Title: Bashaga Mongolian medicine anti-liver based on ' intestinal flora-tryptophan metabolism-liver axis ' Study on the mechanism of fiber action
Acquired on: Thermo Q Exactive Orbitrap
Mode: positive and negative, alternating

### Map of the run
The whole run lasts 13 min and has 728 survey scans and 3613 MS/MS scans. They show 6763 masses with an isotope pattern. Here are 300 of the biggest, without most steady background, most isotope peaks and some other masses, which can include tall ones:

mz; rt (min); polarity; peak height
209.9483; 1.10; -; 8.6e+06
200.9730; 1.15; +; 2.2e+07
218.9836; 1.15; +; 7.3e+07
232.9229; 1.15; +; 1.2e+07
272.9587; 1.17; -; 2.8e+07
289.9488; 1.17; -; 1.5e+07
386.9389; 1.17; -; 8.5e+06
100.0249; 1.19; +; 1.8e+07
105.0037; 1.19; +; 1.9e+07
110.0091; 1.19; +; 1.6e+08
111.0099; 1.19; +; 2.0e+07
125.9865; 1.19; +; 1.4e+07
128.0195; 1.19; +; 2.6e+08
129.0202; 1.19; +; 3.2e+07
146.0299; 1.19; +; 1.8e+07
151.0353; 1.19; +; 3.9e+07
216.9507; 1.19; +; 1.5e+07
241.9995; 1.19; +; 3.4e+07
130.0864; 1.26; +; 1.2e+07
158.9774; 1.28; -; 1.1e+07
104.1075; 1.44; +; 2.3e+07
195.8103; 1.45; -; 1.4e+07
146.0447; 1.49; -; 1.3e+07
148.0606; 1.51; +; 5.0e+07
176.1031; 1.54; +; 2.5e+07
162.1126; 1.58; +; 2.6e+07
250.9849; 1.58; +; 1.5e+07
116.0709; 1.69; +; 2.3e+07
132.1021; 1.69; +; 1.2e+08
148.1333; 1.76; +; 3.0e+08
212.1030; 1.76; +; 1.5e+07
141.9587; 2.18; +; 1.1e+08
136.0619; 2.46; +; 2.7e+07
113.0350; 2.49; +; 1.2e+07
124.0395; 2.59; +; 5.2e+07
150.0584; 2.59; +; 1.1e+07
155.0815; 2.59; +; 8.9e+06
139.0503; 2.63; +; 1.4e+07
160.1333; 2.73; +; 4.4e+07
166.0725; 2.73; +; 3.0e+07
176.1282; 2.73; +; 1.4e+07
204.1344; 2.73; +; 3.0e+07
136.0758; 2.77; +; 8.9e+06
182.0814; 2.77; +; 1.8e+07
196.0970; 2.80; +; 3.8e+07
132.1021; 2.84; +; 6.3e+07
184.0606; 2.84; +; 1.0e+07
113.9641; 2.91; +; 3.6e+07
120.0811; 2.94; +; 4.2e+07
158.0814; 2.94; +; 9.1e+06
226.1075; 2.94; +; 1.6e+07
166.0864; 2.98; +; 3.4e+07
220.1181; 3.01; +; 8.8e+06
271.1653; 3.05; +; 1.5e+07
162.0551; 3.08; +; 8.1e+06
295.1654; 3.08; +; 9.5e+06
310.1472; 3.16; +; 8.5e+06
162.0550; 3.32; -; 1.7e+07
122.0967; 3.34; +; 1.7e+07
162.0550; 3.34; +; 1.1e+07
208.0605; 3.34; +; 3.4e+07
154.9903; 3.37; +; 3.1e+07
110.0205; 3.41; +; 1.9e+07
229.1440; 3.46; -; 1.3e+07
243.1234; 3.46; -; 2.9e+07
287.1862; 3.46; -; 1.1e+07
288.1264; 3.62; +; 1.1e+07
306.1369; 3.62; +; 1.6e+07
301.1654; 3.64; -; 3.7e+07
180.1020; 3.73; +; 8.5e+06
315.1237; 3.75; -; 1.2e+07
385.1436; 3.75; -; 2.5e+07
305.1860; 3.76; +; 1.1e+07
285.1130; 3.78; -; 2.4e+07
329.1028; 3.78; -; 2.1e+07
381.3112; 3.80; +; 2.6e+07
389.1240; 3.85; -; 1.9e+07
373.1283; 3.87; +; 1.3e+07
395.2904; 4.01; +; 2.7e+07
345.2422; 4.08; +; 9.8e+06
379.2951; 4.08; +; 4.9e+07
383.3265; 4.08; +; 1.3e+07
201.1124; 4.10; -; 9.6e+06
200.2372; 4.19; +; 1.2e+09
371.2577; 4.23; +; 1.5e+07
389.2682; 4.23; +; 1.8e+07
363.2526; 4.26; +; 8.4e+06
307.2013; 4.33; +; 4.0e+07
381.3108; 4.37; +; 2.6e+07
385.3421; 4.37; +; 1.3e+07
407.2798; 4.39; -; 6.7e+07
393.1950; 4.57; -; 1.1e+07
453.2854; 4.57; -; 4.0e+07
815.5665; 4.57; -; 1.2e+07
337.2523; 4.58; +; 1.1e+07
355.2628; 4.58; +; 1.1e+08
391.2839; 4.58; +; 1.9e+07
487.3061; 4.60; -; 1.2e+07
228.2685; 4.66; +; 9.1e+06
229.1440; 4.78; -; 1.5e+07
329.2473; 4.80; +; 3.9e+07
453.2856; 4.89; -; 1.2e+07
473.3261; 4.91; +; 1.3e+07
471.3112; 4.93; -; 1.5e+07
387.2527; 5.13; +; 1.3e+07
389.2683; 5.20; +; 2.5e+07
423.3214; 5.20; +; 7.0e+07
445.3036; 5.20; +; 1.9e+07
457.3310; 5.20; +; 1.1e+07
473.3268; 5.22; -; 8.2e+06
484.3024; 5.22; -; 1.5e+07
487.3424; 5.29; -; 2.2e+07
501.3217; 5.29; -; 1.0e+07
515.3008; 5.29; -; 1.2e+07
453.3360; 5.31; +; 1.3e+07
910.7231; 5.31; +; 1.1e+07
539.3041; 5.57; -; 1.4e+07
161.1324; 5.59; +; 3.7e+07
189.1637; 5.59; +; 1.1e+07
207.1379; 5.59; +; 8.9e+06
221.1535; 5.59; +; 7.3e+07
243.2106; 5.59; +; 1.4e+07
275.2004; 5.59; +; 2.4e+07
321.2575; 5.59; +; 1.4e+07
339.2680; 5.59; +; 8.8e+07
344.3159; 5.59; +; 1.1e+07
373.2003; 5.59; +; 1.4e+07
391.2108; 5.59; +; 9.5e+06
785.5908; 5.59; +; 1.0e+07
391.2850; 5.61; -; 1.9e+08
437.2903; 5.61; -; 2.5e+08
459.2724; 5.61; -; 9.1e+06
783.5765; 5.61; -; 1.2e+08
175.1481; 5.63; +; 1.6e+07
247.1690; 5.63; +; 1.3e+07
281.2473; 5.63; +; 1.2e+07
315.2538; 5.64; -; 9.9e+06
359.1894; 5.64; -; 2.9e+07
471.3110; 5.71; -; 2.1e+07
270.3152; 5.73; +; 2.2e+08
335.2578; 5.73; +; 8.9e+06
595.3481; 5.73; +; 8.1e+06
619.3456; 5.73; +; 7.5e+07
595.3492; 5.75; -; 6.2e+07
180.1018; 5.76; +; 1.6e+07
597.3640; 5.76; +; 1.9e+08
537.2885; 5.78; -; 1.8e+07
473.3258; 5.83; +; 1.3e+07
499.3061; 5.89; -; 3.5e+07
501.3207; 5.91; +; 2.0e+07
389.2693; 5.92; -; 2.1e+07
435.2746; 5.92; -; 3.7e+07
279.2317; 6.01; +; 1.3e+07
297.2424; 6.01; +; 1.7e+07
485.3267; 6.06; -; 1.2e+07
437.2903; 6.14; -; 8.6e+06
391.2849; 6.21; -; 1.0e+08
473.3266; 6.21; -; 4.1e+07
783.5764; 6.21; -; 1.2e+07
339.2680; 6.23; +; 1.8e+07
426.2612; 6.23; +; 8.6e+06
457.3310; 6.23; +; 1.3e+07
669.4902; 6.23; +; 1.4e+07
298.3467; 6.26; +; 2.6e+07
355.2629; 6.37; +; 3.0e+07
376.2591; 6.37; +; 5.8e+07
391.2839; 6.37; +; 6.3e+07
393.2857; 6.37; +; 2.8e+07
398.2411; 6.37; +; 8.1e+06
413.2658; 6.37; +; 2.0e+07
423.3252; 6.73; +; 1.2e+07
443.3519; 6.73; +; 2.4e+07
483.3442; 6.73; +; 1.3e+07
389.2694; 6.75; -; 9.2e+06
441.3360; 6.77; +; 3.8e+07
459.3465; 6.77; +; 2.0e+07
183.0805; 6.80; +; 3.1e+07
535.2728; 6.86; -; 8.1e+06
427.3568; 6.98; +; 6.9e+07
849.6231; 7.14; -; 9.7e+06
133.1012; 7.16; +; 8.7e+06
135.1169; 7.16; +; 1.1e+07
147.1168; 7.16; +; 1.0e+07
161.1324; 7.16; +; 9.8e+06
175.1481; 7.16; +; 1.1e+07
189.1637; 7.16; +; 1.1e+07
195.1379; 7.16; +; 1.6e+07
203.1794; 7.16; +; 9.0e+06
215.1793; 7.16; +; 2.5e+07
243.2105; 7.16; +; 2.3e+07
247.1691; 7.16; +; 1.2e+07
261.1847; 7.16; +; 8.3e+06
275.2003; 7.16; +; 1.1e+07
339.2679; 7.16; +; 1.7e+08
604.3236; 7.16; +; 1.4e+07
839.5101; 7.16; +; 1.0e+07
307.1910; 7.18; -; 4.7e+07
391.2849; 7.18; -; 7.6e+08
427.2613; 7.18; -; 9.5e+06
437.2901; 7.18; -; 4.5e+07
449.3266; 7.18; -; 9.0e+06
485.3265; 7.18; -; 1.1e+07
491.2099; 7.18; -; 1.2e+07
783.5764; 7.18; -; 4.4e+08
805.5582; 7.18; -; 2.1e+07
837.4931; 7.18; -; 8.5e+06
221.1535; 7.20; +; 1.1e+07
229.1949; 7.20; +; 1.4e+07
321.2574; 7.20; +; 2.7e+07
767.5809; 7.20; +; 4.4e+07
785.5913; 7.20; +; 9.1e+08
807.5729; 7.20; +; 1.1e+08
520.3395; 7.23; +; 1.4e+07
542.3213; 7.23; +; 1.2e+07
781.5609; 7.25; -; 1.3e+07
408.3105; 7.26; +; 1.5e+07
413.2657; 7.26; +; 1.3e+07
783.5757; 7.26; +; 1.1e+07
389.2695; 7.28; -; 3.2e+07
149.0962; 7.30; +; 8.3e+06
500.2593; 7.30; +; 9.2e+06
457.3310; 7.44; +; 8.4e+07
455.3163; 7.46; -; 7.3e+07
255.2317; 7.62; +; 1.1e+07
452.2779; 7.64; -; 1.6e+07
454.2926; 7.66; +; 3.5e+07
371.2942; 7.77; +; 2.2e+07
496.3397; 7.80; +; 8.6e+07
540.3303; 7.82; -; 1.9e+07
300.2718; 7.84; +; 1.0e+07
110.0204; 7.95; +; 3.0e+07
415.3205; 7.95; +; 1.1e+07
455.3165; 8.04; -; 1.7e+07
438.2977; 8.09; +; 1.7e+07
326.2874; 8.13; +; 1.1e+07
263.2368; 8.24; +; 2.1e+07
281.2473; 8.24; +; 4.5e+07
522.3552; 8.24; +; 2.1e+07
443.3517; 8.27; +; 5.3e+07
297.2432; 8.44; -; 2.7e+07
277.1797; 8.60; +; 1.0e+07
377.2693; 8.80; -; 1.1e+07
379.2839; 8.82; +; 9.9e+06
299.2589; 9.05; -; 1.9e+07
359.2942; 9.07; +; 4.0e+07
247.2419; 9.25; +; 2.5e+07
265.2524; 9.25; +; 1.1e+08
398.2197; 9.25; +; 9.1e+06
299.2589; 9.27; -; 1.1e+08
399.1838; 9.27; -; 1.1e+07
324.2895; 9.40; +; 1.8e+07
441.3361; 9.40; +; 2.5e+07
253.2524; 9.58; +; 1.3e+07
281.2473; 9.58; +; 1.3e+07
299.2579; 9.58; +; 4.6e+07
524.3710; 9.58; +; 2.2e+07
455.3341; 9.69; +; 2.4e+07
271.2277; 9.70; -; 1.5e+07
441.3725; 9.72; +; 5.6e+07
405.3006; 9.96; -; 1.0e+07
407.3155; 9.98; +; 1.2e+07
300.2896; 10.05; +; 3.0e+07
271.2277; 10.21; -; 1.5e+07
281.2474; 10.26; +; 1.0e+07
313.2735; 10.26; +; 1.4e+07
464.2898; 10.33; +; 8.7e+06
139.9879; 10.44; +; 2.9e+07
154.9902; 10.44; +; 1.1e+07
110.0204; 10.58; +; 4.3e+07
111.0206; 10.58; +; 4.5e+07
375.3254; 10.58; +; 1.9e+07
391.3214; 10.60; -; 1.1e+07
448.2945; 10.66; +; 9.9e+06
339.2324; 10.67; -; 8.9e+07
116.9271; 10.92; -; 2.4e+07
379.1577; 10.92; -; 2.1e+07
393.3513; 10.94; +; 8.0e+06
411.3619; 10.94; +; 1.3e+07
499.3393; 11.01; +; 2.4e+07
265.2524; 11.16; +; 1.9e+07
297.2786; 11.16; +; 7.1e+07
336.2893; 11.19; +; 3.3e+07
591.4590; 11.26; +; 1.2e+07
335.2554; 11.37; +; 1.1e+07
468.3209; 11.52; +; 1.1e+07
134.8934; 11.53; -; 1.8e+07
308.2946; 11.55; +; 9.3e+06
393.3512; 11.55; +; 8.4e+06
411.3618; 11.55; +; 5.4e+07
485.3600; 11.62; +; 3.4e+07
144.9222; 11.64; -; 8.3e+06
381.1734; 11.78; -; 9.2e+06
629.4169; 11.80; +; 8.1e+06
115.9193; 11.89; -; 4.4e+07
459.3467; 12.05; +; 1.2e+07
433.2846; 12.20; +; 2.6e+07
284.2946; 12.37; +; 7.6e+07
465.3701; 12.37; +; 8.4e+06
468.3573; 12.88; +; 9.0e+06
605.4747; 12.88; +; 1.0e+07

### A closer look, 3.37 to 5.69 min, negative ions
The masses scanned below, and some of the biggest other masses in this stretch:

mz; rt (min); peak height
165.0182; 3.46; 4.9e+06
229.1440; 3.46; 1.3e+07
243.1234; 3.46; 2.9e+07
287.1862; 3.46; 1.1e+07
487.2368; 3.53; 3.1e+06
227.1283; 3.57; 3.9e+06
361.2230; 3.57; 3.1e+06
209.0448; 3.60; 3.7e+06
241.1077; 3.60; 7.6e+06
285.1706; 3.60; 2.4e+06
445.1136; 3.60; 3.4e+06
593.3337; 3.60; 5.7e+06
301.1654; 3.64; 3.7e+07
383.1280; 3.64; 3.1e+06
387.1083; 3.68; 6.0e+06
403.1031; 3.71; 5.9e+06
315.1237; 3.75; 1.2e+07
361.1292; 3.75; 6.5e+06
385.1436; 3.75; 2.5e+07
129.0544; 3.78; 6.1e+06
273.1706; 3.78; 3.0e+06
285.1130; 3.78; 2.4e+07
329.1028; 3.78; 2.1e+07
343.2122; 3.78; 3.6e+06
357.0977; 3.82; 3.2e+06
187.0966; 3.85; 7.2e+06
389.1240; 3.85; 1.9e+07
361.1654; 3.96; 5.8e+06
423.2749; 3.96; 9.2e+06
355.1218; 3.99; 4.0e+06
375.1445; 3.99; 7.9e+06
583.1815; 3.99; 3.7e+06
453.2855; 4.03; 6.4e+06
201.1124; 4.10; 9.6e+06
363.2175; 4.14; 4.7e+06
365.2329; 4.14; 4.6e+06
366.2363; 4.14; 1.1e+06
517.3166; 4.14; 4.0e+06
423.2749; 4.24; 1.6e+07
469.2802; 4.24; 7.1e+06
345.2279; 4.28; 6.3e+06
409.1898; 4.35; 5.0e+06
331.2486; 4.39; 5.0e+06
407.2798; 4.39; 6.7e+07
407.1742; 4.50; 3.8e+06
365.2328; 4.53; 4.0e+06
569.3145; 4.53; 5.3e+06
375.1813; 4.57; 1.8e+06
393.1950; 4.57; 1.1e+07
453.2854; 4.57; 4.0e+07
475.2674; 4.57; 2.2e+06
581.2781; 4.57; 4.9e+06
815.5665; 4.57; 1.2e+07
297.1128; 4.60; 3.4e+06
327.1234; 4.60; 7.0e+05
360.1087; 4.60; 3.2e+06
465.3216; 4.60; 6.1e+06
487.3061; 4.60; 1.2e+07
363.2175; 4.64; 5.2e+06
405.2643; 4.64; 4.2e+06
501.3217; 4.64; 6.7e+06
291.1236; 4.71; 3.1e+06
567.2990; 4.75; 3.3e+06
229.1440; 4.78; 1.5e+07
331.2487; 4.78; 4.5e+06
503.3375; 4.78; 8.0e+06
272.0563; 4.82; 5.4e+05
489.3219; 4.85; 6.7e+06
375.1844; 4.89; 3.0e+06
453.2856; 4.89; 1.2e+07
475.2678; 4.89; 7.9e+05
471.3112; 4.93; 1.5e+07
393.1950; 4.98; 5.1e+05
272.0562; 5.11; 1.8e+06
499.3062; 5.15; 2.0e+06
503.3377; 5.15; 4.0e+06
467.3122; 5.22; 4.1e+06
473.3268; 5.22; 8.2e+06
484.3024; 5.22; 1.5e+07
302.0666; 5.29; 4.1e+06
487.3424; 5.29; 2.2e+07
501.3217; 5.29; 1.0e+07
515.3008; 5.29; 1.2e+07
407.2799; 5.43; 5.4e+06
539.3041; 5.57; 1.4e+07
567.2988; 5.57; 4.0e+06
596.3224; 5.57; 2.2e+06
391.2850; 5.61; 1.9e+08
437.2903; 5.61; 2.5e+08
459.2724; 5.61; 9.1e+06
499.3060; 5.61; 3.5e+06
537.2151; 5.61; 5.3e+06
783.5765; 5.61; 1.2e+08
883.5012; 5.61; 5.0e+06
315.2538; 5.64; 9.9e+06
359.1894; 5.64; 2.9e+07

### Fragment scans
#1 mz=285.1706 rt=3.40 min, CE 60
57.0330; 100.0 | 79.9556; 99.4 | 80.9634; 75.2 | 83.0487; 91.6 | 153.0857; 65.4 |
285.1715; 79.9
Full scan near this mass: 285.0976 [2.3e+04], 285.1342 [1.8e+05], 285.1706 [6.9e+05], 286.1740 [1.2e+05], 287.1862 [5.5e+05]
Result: Tentative composition C15H25O5-. Much of the strong signal is not assigned to this ion.

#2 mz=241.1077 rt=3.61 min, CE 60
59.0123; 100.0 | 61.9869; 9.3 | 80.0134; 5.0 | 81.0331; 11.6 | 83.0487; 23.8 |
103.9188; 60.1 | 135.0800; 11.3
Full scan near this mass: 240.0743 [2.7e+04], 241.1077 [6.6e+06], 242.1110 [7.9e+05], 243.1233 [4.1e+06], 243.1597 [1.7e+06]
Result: Likely inorganic or metal-containing ion. This scan alone may not settle the call.

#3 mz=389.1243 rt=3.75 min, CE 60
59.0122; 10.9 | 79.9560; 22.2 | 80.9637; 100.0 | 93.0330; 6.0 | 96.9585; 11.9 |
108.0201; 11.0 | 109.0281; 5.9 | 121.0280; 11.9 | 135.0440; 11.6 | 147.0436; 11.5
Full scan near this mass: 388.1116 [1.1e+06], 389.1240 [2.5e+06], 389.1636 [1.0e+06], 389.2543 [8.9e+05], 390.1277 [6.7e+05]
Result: Tentative composition C20H21O8-. Another ion of the same compound would help confirm this. Much of the strong signal is not assigned to this ion.

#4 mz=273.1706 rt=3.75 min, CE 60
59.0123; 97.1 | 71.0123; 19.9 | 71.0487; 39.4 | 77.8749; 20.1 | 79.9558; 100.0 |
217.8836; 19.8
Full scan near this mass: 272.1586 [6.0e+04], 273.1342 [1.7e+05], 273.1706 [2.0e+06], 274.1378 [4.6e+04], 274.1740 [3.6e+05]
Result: Tentative composition C14H25O5-. Much of the strong signal is not assigned to this ion.

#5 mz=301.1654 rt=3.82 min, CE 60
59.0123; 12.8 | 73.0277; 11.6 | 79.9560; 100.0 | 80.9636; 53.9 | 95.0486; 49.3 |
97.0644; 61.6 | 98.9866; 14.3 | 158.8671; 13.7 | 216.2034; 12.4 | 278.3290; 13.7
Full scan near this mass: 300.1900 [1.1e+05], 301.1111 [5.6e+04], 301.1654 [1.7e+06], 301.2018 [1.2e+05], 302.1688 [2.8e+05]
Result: Composition C15H25O6-; not identified further. This scan alone may not settle the call. Much of the strong signal is not assigned to this ion.

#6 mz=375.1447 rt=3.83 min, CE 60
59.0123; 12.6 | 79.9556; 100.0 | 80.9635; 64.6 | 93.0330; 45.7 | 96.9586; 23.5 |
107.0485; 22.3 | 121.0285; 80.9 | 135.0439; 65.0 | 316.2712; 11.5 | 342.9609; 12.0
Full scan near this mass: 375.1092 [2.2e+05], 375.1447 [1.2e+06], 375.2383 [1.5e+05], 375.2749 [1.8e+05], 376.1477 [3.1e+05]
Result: Tentative composition C20H23O7-. This scan alone may not settle the call. Much of the strong signal is not assigned to this ion.

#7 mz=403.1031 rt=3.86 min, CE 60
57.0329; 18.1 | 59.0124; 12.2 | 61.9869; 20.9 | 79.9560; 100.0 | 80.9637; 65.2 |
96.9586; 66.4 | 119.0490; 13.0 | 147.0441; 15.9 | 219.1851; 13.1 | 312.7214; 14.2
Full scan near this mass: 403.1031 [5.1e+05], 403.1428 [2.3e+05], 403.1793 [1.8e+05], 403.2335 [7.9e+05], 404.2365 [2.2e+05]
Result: Tentative composition C20H19O9-. Another ion of the same compound would help confirm this. Much of the strong signal is not assigned to this ion. The spectrum may be mixed.

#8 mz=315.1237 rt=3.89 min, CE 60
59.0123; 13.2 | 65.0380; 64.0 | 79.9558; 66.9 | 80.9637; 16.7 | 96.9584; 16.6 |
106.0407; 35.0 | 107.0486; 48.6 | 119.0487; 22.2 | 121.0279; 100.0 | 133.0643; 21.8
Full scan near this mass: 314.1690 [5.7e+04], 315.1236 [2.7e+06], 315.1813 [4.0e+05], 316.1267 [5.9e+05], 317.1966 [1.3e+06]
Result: Composition C18H19O5-; not identified further. Much of the strong signal is not assigned to this ion.

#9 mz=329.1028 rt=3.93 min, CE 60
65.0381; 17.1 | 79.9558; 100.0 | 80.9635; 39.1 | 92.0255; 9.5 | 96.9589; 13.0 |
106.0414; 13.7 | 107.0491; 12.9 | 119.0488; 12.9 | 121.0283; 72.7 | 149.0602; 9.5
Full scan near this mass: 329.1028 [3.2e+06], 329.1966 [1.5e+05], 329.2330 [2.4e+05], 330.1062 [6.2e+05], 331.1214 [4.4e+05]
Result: Tentative composition C18H17O6-. This scan alone may not settle the call. Much of the strong signal is not assigned to this ion.

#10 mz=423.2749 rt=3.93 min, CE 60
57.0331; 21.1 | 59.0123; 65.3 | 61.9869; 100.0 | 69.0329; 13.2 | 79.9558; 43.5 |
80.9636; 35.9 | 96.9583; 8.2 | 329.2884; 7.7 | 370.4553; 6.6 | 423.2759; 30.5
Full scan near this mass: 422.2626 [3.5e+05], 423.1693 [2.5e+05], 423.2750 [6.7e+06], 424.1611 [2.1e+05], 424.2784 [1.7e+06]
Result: Tentative composition C24H39O6-. This scan alone may not settle the call. Much of the strong signal is not assigned to this ion.

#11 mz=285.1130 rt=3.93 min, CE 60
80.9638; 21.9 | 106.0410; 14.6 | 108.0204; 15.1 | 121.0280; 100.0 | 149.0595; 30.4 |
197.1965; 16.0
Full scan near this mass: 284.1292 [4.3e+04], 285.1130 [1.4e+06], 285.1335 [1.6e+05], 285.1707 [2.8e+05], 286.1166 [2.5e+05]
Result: Tentative composition C17H17O4-. Much of the strong signal is not assigned to this ion.

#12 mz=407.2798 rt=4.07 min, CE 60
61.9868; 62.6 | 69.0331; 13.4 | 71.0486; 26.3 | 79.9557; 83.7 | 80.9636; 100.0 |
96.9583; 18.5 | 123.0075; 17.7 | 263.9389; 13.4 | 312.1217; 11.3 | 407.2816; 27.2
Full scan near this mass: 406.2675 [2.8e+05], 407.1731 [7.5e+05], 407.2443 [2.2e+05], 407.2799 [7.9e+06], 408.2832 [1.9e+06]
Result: Tentative composition C24H39O5-. This scan alone may not settle the call. Much of the strong signal is not assigned to this ion.

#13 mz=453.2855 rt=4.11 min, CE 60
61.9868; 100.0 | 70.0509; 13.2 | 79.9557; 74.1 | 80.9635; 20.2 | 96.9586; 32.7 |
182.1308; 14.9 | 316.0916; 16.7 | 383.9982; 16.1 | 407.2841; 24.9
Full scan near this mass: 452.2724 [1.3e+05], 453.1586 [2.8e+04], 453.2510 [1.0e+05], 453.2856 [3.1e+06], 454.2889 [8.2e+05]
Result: Tentative composition C25H41O7-. This scan alone may not settle the call. Much of the strong signal is not assigned to this ion.

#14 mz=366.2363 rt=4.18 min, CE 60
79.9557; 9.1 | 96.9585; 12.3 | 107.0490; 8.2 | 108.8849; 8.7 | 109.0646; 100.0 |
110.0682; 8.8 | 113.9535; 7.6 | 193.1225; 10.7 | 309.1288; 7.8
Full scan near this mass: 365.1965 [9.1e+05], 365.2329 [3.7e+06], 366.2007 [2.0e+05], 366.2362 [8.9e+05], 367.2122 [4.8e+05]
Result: Composition C21H33O5-; not identified further. The selected precursor is its M+1 isotope peak.

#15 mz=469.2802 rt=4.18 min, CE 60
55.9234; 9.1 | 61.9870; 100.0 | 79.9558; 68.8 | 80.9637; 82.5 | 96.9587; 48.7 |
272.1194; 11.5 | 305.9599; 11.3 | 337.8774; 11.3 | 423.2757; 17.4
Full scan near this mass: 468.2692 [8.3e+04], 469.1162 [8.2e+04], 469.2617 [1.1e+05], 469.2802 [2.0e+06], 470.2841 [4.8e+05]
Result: Tentative composition C25H41O8-. Another ion of the same compound would help confirm this. Much of the strong signal is not assigned to this ion.

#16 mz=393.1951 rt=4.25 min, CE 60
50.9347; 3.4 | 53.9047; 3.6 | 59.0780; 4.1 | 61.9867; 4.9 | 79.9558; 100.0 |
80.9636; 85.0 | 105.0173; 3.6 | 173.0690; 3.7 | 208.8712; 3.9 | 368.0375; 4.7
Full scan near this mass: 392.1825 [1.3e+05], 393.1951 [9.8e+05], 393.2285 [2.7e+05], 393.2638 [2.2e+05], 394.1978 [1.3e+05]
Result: Tentative composition C18H33O7S-. This scan alone may not settle the call. Much of the strong signal is not assigned to this ion.

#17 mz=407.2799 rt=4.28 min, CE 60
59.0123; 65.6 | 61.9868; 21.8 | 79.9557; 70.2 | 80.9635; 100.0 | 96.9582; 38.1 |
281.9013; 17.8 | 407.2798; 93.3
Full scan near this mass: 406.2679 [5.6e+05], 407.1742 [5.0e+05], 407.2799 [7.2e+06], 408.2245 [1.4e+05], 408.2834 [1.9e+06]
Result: Composition C24H39O5-; not identified further. Another ion of the same compound would help confirm this. Much of the strong signal is not assigned to this ion.

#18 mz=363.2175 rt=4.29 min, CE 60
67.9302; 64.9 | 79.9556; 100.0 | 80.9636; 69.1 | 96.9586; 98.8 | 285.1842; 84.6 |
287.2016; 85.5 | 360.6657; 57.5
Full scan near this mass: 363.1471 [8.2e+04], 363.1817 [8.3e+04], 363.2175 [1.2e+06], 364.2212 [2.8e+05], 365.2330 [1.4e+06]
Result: Tentative composition C21H31O5-. Much of the strong signal is not assigned to this ion.

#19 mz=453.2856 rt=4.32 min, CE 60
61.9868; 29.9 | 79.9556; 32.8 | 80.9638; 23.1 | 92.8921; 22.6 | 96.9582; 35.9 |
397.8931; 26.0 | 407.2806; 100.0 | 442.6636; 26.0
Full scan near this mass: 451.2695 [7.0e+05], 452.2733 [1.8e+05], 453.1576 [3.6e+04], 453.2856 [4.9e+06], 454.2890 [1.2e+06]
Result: Composition C25H41O7-; not identified further. Much of the strong signal is not assigned to this ion.

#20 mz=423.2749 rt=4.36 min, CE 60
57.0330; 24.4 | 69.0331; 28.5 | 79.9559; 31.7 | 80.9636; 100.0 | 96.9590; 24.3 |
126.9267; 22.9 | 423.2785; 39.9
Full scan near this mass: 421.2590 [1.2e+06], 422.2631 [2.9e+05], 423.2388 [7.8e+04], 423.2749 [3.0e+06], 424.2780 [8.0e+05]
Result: Tentative composition C24H39O6-. This scan alone may not settle the call. Much of the strong signal is not assigned to this ion.

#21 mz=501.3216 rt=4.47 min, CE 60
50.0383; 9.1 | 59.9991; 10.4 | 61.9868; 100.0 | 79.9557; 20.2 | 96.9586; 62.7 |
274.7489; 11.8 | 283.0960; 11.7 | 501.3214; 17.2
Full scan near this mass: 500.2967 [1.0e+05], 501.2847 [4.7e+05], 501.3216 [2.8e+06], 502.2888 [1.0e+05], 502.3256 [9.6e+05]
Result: Tentative composition C30H45O6-. This scan alone may not settle the call. Much of the strong signal is not assigned to this ion.

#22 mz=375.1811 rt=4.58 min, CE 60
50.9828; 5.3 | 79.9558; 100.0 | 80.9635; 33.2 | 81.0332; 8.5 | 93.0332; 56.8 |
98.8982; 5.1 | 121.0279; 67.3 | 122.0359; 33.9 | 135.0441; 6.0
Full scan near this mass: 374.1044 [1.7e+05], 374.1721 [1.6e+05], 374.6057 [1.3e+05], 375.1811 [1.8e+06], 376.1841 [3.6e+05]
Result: Tentative composition C21H27O6-. Much of the strong signal is not assigned to this ion.

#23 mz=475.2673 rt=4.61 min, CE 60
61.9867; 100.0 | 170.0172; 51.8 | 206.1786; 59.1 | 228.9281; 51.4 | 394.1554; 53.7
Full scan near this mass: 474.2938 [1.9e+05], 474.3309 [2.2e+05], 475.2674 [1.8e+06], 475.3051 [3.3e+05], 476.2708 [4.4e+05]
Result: This mass peaks at the same time as that of scan 19, and together they fit one molecule, C24H40O5, as [M+HCOO]- there and [M-H+HCOONa]- here. That would make the ion C25H40NaO7-.

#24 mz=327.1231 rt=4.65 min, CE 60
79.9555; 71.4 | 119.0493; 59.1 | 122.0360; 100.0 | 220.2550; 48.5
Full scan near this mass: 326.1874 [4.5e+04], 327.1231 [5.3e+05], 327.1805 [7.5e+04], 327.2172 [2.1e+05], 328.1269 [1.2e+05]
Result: Tentative composition C19H19O5-. This scan alone may not settle the call.

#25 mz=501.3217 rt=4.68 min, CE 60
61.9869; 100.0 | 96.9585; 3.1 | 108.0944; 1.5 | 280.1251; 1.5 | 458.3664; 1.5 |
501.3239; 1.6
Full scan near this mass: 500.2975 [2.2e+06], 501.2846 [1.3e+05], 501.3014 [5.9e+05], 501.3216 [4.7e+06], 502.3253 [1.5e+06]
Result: Tentative composition C30H45O6-. This scan alone may not settle the call. Much of the strong signal is not assigned to this ion.

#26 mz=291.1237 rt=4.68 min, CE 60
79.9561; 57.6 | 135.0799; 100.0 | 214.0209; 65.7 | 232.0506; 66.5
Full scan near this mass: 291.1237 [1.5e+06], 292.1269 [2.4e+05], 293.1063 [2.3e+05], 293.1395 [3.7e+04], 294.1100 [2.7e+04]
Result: Tentative composition C16H19O5-. Much of the strong signal is not assigned to this ion.

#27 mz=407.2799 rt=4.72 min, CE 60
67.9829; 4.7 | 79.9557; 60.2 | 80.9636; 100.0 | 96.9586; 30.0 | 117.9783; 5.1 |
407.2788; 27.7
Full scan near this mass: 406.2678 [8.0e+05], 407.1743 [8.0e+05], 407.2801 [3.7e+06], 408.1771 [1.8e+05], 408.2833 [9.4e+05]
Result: Tentative composition C24H39O5-. This scan alone may not settle the call. Much of the strong signal is not assigned to this ion.

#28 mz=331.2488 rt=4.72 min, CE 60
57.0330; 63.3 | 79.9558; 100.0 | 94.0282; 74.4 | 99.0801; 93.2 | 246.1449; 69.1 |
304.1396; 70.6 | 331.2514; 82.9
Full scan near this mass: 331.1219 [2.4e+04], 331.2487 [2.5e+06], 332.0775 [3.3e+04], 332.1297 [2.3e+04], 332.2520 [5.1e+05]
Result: Tentative composition C18H35O5-. This scan alone may not settle the call.

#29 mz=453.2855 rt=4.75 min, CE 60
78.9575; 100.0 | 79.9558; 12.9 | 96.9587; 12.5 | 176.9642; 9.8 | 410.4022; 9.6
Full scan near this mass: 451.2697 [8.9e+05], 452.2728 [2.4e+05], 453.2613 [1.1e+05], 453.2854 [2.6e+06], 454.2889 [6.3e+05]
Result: Tentative composition C25H41O7-. Much of the strong signal is not assigned to this ion.

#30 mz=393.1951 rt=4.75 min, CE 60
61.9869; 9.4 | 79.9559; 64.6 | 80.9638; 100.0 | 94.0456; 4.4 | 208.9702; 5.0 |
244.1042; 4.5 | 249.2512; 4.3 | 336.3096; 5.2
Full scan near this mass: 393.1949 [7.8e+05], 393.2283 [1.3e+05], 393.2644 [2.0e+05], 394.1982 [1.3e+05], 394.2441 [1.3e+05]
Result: Tentative composition C18H33O7S-. Another ion of the same compound would help confirm this.

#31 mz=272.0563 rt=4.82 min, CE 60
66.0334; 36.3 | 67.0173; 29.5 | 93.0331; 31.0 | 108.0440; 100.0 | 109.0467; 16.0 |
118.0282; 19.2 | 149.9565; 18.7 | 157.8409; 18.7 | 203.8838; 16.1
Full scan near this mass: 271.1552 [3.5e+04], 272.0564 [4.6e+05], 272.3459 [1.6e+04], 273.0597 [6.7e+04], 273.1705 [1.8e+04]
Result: C14H10NO5-; most likely C14H11NO5 as [M-H]-. No structure assigned.

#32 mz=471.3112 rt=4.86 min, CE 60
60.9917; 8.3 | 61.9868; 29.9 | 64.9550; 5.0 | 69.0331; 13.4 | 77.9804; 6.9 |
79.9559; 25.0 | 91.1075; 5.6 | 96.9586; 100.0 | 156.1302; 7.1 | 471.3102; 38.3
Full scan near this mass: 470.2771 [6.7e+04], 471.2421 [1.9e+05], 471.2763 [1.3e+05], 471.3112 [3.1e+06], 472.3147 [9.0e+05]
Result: Tentative composition C29H43O5-. Another ion of the same compound would help confirm this. Much of the strong signal is not assigned to this ion.

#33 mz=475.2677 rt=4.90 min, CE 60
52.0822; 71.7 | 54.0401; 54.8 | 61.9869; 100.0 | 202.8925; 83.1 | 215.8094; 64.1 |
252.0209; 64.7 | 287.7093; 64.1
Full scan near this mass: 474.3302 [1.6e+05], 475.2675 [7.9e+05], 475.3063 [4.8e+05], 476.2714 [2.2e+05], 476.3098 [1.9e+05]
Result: Tentative composition C25H40NaO7-. Another ion of the same compound would help confirm this. Much of the strong signal is not assigned to this ion.

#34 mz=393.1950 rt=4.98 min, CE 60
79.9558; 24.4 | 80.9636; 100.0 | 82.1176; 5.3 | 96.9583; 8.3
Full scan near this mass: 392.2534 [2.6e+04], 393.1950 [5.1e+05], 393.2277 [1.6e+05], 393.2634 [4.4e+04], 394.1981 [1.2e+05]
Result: Tentative composition C18H33O7S-. Another ion of the same compound would help confirm this. Much of the strong signal is not assigned to this ion.

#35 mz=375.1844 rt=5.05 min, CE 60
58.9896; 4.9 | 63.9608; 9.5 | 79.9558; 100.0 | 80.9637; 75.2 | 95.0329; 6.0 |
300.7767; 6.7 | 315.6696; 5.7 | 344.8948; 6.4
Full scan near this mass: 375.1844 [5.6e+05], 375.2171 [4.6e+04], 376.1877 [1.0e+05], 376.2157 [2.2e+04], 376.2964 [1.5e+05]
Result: Tentative composition C18H31O6S-. This scan alone may not settle the call. Much of the strong signal is not assigned to this ion.

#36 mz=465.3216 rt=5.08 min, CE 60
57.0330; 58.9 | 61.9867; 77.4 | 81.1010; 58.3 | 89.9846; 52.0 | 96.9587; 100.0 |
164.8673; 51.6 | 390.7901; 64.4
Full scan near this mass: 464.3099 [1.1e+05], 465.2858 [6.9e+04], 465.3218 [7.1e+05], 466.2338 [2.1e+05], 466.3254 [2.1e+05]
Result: Tentative composition C27H45O6-. This scan alone may not settle the call. Much of the strong signal is not assigned to this ion.

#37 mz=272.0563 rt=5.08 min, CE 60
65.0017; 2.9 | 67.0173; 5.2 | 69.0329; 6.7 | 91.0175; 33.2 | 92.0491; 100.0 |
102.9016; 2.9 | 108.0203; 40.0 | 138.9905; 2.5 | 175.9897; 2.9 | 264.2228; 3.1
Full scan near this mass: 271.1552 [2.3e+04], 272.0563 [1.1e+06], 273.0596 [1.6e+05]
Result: C14H10NO5-; most likely C14H11NO5 as [M-H]-. No structure assigned.

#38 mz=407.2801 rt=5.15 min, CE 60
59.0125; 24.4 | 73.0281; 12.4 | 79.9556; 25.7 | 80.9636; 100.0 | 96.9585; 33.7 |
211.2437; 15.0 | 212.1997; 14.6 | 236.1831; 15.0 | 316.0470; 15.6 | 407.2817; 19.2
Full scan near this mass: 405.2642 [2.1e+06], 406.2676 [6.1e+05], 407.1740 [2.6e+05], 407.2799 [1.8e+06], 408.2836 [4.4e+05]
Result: Tentative composition C24H39O5-. This scan alone may not settle the call. Much of the strong signal is not assigned to this ion.

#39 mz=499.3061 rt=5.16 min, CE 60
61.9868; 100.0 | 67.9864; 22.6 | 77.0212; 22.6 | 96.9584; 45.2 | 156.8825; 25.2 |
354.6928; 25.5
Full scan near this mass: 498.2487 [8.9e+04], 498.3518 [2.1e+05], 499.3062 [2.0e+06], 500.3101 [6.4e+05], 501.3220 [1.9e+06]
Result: Tentative composition C30H43O6-. Another ion of the same compound would help confirm this. Much of the strong signal is not assigned to this ion.

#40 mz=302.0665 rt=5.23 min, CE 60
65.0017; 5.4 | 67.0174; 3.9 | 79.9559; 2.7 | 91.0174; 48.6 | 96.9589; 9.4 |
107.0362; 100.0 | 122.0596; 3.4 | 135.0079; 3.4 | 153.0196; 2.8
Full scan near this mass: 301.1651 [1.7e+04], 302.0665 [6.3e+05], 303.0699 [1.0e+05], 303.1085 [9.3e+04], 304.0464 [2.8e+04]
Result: Tentative composition C15H12NO6-.

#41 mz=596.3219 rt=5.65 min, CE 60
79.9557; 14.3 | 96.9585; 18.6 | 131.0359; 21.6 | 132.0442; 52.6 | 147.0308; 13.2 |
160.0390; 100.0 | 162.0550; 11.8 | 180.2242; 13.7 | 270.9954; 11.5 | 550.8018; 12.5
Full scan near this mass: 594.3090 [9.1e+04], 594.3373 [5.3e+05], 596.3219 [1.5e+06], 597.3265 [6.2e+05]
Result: Fragments with one fitting formula: 147.0308 C5H7O5-, 131.0359 C5H7O4-. Formula: undetermined. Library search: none.

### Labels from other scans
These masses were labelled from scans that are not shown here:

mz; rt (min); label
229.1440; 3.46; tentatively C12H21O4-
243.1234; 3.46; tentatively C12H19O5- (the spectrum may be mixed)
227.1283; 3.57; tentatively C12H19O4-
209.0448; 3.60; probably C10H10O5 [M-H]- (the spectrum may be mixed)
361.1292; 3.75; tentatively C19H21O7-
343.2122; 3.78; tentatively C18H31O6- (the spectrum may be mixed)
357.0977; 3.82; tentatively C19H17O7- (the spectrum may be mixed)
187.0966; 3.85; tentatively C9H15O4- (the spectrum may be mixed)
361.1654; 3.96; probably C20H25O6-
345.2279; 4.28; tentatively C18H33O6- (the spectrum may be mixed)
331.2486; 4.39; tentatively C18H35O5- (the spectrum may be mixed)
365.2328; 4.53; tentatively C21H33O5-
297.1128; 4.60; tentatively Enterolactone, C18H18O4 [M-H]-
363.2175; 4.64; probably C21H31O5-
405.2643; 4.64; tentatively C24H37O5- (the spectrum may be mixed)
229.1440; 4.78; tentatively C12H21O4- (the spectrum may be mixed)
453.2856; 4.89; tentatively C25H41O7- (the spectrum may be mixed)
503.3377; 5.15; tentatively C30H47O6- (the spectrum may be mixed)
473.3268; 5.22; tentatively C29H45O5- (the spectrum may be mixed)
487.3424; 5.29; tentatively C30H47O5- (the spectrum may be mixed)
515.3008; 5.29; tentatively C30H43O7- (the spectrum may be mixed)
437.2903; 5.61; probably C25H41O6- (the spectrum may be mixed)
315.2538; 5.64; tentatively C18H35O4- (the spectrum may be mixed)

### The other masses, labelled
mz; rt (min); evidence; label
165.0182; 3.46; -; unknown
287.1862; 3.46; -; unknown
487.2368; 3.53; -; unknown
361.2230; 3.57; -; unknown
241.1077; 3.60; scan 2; probably an inorganic or metal-containing ion
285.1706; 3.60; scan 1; tentatively C15H25O5- (the spectrum may be mixed)
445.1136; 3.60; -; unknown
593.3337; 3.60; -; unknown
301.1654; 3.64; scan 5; probably C15H25O6- (the spectrum may be mixed)
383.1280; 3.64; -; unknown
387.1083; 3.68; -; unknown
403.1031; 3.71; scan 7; tentatively C20H19O9- (the spectrum may be mixed)
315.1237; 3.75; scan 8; probably C18H19O5- (the spectrum may be mixed)
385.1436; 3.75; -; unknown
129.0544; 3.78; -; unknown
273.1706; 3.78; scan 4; tentatively C14H25O5- (the spectrum may be mixed)
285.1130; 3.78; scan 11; tentatively C17H17O4- (the spectrum may be mixed)
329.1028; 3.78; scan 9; tentatively C18H17O6- (the spectrum may be mixed)
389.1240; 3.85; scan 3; tentatively C20H21O8- (the spectrum may be mixed)
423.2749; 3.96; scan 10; tentatively C24H39O6- (the spectrum may be mixed)
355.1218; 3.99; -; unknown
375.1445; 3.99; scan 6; tentatively C20H23O7- (the spectrum may be mixed)
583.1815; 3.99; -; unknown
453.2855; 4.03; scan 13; tentatively C25H41O7- (the spectrum may be mixed)
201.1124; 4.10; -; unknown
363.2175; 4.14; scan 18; tentatively C21H31O5- (the spectrum may be mixed)
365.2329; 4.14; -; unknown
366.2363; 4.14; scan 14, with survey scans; probably an isotope peak of 365.2329
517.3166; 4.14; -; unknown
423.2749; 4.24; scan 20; tentatively C24H39O6- (the spectrum may be mixed)
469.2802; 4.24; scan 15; tentatively C25H41O8- (the spectrum may be mixed)
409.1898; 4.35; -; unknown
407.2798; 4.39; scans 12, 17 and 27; tentatively C24H39O5- (the spectrum may be mixed)
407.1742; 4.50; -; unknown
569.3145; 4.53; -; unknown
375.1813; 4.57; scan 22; tentatively C21H27O6- (the spectrum may be mixed)
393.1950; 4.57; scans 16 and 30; tentatively C18H33O7S- (the spectrum may be mixed)
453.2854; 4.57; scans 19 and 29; probably C25H41O7- (the spectrum may be mixed), which with 475.2674 and 815.5665 fits [M+HCOO]- of C24H40O5
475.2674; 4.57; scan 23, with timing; probably [M-H+HCOONa]- of the molecule that gives 453.2854 (C24H40O5)
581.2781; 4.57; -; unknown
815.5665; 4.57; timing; probably [2M-H]- of the molecule that gives 453.2854 (C24H40O5)
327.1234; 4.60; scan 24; tentatively C19H19O5-
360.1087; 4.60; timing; probably [M+NO3]- of the molecule that gives 297.1128 (tentatively Enterolactone)
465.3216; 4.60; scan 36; tentatively C27H45O6- (the spectrum may be mixed)
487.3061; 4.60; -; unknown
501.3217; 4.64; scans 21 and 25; tentatively C30H45O6- (the spectrum may be mixed)
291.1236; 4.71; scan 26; tentatively C16H19O5- (the spectrum may be mixed)
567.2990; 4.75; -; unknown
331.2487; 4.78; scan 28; tentatively C18H35O5-
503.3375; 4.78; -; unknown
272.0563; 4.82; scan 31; probably C14H11NO5 [M-H]-
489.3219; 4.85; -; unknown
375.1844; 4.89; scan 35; tentatively C18H31O6S- (the spectrum may be mixed)
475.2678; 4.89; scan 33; tentatively C25H40NaO7- (the spectrum may be mixed)
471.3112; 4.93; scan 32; tentatively C29H43O5- (the spectrum may be mixed)
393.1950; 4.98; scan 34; tentatively C18H33O7S- (the spectrum may be mixed)
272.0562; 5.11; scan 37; probably C14H11NO5 [M-H]-
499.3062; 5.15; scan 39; tentatively C30H43O6- (the spectrum may be mixed)
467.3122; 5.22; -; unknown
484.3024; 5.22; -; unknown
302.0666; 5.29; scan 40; tentatively C15H12NO6-
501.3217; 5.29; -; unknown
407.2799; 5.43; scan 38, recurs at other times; tentatively C24H39O5- (the spectrum may be mixed) (perhaps background, or a peak's tail)
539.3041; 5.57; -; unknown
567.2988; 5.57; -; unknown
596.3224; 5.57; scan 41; unknown
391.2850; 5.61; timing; probably [M-H]- of the molecule that gives 437.2903 (C24H40O4)
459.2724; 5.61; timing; probably [M-H+HCOONa]- of the molecule that gives 437.2903 (C24H40O4)
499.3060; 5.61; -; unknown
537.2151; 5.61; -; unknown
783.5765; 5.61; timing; probably [2M-H]- of the molecule that gives 437.2903 (C24H40O4)
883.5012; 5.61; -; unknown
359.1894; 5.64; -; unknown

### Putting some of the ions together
- At 4.57 min, 3 masses probably come from one molecule, C24H40O5: 453.2854 [M+HCOO]-, 475.2674 [M-H+HCOONa]- and 815.5665 [2M-H]-.
- At 4.60 min, 2 masses probably come from one molecule, tentatively Enterolactone (C18H18O4): 297.1128 [M-H]- and 360.1087 [M+NO3]-.
- At 5.61 min, 4 masses probably come from one molecule, C24H40O4: 437.2903 [M+HCOO]-, 391.2850 [M-H]-, 459.2724 [M-H+HCOONa]- and 783.5765 [2M-H]-.